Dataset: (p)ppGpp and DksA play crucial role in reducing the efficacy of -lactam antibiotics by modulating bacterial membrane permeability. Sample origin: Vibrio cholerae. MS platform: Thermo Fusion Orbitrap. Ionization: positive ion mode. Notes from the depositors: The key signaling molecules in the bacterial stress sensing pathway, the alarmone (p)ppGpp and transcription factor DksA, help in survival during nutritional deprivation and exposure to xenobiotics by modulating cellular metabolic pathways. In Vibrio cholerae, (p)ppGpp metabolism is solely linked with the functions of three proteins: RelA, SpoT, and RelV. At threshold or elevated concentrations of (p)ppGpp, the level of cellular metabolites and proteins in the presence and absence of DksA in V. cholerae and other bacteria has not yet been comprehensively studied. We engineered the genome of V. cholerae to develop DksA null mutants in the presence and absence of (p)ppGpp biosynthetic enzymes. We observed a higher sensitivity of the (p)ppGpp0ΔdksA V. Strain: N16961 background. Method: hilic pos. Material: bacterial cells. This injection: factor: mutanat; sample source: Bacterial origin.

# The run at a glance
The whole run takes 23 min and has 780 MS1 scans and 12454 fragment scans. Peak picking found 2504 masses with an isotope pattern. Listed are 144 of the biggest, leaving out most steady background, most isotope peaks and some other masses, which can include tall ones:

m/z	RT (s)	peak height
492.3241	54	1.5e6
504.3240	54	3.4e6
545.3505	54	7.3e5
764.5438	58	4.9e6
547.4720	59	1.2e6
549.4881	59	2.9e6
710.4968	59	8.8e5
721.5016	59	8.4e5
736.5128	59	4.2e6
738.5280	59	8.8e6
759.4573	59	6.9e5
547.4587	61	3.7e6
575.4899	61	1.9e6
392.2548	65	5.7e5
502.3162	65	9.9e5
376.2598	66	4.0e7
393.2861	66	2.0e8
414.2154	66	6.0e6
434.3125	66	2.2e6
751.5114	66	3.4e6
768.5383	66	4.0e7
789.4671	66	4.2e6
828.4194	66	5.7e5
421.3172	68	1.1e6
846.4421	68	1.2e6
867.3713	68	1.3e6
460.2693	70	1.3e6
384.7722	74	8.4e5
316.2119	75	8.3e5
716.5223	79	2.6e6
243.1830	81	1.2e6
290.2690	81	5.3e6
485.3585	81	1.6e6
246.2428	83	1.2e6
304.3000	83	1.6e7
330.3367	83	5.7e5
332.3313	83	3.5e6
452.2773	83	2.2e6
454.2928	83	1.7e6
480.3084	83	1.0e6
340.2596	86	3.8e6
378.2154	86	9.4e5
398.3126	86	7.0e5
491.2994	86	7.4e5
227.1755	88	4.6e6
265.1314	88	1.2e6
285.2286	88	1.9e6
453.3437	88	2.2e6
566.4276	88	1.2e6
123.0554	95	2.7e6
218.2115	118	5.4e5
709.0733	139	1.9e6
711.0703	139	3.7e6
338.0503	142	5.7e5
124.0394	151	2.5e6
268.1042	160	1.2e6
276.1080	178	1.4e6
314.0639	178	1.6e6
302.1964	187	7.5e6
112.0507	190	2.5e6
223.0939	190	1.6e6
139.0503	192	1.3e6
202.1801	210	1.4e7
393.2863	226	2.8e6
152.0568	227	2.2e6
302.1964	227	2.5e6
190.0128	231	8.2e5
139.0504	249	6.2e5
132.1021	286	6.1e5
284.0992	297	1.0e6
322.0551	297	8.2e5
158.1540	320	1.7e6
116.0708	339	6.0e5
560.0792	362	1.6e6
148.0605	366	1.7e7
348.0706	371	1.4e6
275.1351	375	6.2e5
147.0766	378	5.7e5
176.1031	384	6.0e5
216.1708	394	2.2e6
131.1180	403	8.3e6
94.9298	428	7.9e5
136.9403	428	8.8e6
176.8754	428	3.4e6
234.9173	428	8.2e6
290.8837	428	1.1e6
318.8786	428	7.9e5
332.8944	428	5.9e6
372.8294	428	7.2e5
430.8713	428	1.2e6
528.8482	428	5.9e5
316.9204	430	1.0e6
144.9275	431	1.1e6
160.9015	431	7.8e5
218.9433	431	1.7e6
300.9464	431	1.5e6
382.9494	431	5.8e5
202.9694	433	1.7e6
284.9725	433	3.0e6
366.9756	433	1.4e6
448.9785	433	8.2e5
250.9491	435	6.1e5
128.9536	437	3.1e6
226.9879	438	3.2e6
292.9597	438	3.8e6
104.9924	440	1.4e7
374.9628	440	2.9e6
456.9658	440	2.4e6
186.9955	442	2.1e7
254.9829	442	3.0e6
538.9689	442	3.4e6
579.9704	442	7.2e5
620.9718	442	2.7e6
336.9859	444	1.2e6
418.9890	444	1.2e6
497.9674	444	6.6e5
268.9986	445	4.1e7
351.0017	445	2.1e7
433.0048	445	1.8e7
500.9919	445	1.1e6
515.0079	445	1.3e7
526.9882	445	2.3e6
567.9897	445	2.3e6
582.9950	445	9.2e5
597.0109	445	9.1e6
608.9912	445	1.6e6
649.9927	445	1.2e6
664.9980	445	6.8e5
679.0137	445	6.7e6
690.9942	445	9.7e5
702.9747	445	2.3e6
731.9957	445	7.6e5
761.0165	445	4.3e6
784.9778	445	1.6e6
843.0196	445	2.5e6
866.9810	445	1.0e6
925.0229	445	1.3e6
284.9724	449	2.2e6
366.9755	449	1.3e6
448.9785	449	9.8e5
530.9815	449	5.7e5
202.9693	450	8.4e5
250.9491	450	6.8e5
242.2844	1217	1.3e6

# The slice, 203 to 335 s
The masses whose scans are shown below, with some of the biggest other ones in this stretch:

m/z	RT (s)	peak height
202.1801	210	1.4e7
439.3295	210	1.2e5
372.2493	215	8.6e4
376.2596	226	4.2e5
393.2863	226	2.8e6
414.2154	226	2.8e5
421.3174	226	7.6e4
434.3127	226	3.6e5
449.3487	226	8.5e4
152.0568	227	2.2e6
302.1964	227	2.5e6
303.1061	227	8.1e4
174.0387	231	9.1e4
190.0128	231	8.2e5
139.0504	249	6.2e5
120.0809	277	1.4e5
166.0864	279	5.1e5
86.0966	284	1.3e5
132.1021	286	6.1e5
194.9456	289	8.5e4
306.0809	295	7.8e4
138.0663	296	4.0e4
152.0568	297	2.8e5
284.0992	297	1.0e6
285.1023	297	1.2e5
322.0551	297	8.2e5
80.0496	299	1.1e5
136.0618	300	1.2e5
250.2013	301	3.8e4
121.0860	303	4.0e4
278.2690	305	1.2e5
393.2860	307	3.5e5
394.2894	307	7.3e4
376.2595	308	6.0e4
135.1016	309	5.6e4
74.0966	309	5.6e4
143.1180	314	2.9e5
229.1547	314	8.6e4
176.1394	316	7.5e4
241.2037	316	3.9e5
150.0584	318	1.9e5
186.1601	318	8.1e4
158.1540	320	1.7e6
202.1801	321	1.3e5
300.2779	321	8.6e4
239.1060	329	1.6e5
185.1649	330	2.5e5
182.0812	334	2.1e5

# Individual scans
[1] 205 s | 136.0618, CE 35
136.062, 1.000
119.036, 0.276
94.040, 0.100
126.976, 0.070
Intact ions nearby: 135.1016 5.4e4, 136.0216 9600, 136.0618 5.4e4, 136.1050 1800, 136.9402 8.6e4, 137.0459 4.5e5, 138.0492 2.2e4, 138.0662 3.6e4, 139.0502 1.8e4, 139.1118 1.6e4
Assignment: Composition C5H6N5+; not identified further.
Peaks: m/z 94.040 C4H4N3+; m/z 119.036 C5H3N4+; m/z 136.062 C5H6N5+ (precursor)

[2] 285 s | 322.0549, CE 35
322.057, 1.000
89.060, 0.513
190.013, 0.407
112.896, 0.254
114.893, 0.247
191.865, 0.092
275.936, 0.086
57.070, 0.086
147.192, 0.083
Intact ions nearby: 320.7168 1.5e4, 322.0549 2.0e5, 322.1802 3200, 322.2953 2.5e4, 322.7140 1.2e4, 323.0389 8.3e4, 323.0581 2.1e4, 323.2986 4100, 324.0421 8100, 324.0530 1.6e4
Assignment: C10H13KN5O5+; most likely C10H13N5O5 as [M+K]+. No structure assigned. Another ion of the same compound would help confirm this.
Peaks: m/z 57.070 C4H9+; m/z 89.060 C4H9O2+; m/z 322.057 C10H13KN5O5+ (precursor)

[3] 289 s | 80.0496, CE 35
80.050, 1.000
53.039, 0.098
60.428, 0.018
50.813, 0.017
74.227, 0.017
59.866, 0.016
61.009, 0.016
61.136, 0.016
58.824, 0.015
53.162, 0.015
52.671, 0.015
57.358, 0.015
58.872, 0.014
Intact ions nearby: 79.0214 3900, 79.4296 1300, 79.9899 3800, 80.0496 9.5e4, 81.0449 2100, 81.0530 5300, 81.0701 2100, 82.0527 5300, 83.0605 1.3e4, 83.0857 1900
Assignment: Composition C5H6N+; not identified further.

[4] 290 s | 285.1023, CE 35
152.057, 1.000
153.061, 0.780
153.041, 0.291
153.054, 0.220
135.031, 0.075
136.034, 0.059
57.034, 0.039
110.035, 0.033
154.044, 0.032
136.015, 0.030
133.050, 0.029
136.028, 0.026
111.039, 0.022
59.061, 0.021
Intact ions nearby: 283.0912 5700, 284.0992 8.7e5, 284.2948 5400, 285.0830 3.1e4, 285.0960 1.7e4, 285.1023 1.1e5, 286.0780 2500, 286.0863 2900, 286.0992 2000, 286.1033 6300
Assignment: C10H14N5O5+; most likely C10H13N5O5 as [M+H]+. No structure assigned. What was isolated is the M+1 isotope of that ion.

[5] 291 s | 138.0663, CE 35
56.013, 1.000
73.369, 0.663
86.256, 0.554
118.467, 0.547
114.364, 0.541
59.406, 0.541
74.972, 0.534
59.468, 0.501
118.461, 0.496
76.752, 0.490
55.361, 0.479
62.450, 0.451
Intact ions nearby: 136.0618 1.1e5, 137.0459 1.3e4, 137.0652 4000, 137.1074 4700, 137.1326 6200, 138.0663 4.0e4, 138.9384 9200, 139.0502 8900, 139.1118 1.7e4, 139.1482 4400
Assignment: Composition C6H8N3O+; not identified further. This scan alone may not settle the call. Some main peaks are unassigned, so the spectrum may be mixed.

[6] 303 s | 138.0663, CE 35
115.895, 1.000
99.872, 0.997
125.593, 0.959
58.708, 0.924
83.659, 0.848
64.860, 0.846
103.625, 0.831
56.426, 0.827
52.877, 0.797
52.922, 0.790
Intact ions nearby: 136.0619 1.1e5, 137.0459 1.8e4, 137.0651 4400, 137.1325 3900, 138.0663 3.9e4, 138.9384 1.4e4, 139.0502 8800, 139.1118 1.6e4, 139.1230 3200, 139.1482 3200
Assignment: Best ion formula, uncertain: C6H8N3O+. Some main peaks are unassigned, so the spectrum may be mixed.

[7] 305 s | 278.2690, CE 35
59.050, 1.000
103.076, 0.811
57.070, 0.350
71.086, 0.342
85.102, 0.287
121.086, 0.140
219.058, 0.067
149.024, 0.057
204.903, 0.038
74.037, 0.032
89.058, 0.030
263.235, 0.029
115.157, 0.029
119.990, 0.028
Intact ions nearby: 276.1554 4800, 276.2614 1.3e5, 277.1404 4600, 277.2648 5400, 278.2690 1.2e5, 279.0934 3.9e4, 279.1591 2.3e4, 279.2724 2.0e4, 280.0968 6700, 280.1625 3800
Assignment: [M+NH4]+ of C15H32O3; a weak lead is 1-[2-(2-methoxyethoxy)ethoxy]decane, CCCCCCCCCCOCCOCCOC or something close to it.
Peaks: m/z 57.070 C4H9+; m/z 59.050 C3H7O+; m/z 71.086 C5H11+; m/z 85.102 C6H13+; m/z 103.076 C5H11O2+; m/z 121.086 C5H13O3+

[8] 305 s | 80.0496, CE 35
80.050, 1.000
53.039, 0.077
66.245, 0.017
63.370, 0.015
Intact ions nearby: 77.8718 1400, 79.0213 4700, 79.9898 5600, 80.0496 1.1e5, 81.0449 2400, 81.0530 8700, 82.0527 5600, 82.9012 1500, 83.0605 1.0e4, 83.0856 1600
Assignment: Composition C5H6N+; not identified further. This scan alone may not settle the call.
Peaks: m/z 53.039 C4H5+; m/z 80.050 C5H6N+ (precursor)

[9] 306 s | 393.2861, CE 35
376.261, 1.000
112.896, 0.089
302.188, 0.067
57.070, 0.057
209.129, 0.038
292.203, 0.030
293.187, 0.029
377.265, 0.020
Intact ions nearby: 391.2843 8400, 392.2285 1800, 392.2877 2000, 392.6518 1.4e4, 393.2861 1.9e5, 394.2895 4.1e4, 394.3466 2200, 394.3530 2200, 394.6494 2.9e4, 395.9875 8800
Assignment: [M+NH4]+ of C21H33N3O3; a weak lead is CC(C)(C)C(=O)Nc1cc(NC(=O)C(C)(C)C)cc(NC(=O)C(C)(C)C)c1 or something close to it.
Candidates for C21H33N3O3 [M+NH4]+, with the chance of each: CC(C)(C)C(=O)Nc1cc(NC(=O)C(C)(C)C)cc(NC(=O)C(C)(C)C)c1 36%; something else 64%
Peaks: m/z 57.070 C4H9+; m/z 376.261 C21H34N3O3+

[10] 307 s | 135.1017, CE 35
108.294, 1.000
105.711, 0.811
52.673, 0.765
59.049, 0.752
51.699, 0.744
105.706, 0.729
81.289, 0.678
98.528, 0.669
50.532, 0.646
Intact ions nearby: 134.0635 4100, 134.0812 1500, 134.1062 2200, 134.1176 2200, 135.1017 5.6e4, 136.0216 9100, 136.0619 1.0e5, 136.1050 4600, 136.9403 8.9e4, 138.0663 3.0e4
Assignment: Composition C6H15O3+; not identified further. This scan alone may not settle the call. Some main peaks are unassigned, so the spectrum may be mixed.

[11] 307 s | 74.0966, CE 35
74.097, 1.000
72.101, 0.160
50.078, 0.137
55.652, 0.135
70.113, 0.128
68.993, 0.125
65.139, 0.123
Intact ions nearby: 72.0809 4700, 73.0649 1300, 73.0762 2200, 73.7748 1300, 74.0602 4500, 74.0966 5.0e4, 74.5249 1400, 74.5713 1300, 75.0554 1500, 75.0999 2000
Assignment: Composition C4H12N+; not identified further.

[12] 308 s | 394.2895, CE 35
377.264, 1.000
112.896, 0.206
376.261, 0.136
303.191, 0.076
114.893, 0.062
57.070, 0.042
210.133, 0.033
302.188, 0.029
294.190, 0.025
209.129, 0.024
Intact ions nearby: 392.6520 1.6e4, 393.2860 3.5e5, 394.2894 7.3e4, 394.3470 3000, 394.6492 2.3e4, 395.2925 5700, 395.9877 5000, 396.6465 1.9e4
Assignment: Best ion formula, uncertain: C21H37N4O3+. What was isolated is the M+1 isotope of that ion.

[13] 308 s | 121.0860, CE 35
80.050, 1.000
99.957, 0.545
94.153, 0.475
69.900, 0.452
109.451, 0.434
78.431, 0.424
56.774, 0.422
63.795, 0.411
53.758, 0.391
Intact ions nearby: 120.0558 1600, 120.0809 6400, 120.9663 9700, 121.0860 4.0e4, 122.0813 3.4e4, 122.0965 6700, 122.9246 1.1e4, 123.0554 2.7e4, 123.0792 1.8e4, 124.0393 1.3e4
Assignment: Best ion formula, uncertain: C5H13O3+. Some main peaks are unassigned, so the spectrum may be mixed.

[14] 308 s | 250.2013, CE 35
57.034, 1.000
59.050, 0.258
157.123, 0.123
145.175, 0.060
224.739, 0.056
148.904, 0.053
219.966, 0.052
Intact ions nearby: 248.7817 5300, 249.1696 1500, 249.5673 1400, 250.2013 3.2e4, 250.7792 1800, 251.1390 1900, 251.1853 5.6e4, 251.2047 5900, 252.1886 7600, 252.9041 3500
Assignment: Best ion formula, uncertain: C12H28NO4+.
Candidates for C12H24O4 [M+NH4]+, with the chance of each: C=CCOCC(C)OCC(C)OCC(C)O 31%; 2-[2-(2-prop-2-enoxypropoxy)propoxy]propan-1-ol, C=CCOC(C)COC(C)COC(C)CO 5%; something else 64%
Peaks: m/z 57.034 C3H5O+; m/z 59.050 C3H7O+; m/z 157.123 C9H17O2+

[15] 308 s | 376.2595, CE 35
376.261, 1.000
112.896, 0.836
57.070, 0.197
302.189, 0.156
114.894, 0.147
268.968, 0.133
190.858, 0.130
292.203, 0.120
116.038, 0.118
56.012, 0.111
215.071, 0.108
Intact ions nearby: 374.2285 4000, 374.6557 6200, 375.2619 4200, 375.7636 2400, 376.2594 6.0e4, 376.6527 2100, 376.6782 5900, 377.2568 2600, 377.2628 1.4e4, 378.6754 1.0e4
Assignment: Best ion formula, uncertain: C21H34N3O3+.

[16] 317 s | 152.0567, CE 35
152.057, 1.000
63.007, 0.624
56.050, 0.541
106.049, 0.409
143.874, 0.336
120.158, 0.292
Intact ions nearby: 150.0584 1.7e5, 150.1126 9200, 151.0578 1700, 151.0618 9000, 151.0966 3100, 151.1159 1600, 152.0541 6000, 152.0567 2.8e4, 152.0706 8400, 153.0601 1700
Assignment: Composition C5H6N5O+; not identified further. This scan alone may not settle the call.

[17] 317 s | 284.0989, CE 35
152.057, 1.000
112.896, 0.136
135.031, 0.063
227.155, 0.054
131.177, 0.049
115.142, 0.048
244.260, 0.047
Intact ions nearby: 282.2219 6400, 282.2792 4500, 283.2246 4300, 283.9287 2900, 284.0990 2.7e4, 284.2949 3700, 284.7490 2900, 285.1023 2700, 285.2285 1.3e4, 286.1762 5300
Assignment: This mass peaks at the same time as that of scan 2, and the two masses fit one molecule, C10H13N5O5, as [M+K]+ there and [M+H]+ here. So this ion is probably C10H14N5O5+.
Candidates for C10H13N5O5 [M+H]+, with the chance of each: Guanosine, Nc1nc2c(ncn2C2OC(CO)C(O)C2O)c(=O)[nH]1 9%; Nc1[nH]c(=O)nc2c1ncn2C1(O)C(O)COC1CO 3%; something else 88%
Peaks: m/z 135.031 C5H3N4O+; m/z 152.057 C5H6N5O+

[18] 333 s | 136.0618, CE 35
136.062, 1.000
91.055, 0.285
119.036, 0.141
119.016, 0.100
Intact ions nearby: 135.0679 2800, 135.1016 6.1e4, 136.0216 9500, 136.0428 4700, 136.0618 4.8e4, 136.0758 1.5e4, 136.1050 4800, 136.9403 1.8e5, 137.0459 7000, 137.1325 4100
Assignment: Composition C5H6N5+; not identified further.

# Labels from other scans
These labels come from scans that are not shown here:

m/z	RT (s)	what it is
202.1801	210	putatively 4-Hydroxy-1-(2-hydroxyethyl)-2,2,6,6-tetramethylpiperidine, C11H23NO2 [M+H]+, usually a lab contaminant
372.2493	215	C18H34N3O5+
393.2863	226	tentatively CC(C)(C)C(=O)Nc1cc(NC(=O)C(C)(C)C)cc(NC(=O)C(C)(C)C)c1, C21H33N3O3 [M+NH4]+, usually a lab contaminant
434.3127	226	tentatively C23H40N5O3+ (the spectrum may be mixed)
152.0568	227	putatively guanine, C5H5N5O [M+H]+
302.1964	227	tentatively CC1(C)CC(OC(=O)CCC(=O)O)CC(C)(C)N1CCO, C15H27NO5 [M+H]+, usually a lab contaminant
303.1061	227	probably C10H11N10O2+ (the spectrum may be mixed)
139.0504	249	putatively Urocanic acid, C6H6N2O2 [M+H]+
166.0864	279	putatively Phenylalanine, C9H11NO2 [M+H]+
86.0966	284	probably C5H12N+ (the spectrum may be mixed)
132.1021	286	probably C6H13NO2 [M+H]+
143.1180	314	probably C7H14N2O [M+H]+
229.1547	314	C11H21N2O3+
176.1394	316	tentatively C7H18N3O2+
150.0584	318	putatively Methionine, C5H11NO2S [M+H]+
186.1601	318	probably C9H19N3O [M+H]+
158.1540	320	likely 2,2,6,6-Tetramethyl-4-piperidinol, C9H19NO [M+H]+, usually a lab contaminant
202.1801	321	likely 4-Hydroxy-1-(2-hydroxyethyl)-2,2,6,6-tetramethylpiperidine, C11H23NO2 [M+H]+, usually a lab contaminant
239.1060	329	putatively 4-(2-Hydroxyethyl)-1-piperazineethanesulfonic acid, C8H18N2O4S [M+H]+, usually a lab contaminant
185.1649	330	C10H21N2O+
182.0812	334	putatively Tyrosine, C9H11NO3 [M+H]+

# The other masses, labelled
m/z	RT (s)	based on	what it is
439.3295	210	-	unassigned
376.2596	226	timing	probably [M+H]+ of the molecule that gives 393.2863 (C21H33N3O3), usually a lab contaminant
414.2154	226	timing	probably [M+K]+ of the molecule that gives 393.2863 (C21H33N3O3), usually a lab contaminant
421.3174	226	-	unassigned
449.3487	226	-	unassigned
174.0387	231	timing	probably [M+Na]+ of the molecule that gives 152.0568 (putatively guanine)
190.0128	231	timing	probably [M+K]+ of the molecule that gives 152.0568 (putatively guanine)
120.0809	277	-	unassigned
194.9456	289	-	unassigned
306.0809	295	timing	probably [M+Na]+ of the molecule that gives 284.0992 (C10H13N5O5)
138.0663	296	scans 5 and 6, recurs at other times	probably C6H8N3O+ (the spectrum may be mixed) (perhaps background, or a peak's tail)
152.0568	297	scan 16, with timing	C5H6N5O+, probably an in-source fragment of the molecule that gives 284.0992 (C10H13N5O5)
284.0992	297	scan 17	probably C10H13N5O5 [M+H]+
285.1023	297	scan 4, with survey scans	probably an isotope peak of 284.0992
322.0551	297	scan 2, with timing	probably [M+K]+ of the molecule that gives 284.0992 (C10H13N5O5)
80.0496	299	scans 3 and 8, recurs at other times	probably C5H6N+ (perhaps background, or a peak's tail)
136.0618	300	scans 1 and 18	C5H6N5+
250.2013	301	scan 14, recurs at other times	tentatively C12H28NO4+ (perhaps background, or a peak's tail)
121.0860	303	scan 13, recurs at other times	tentatively C5H13O3+ (the spectrum may be mixed) (perhaps background, or a peak's tail)
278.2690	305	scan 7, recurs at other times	tentatively 1-[2-(2-methoxyethoxy)ethoxy]decane or an isomer, C15H32O3 [M+NH4]+, usually a lab contaminant (perhaps background, or a peak's tail)
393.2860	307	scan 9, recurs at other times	tentatively CC(C)(C)C(=O)Nc1cc(NC(=O)C(C)(C)C)cc(NC(=O)C(C)(C)C)c1 or an isomer, C21H33N3O3 [M+NH4]+, usually a lab contaminant (perhaps background, or a peak's tail)
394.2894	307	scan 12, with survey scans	probably an isotope peak of 393.2860
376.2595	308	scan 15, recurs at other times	tentatively C21H34N3O3+ (perhaps background, or a peak's tail)
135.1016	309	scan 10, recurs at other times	probably C6H15O3+ (the spectrum may be mixed) (perhaps background, or a peak's tail)
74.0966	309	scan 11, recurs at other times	probably C4H12N+ (perhaps background, or a peak's tail)
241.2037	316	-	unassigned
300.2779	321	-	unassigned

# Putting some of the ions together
- At 226 s, 3 masses probably come from one molecule, tentatively CC(C)(C)C(=O)Nc1cc(NC(=O)C(C)(C)C)cc(NC(=O)C(C)(C)C)c1 (C21H33N3O3), usually a lab contaminant: 393.2863 [M+NH4]+, 376.2596 [M+H]+ and 414.2154 [M+K]+.
- At 227 s, 3 masses probably come from one molecule, putatively guanine (C5H5N5O): 152.0568 [M+H]+, 174.0387 [M+Na]+ and 190.0128 [M+K]+.
- At 297 s, 4 masses probably come from one molecule, C10H13N5O5: 284.0992 [M+H]+, 306.0809 [M+Na]+, 322.0551 [M+K]+ and 152.0568 fragment.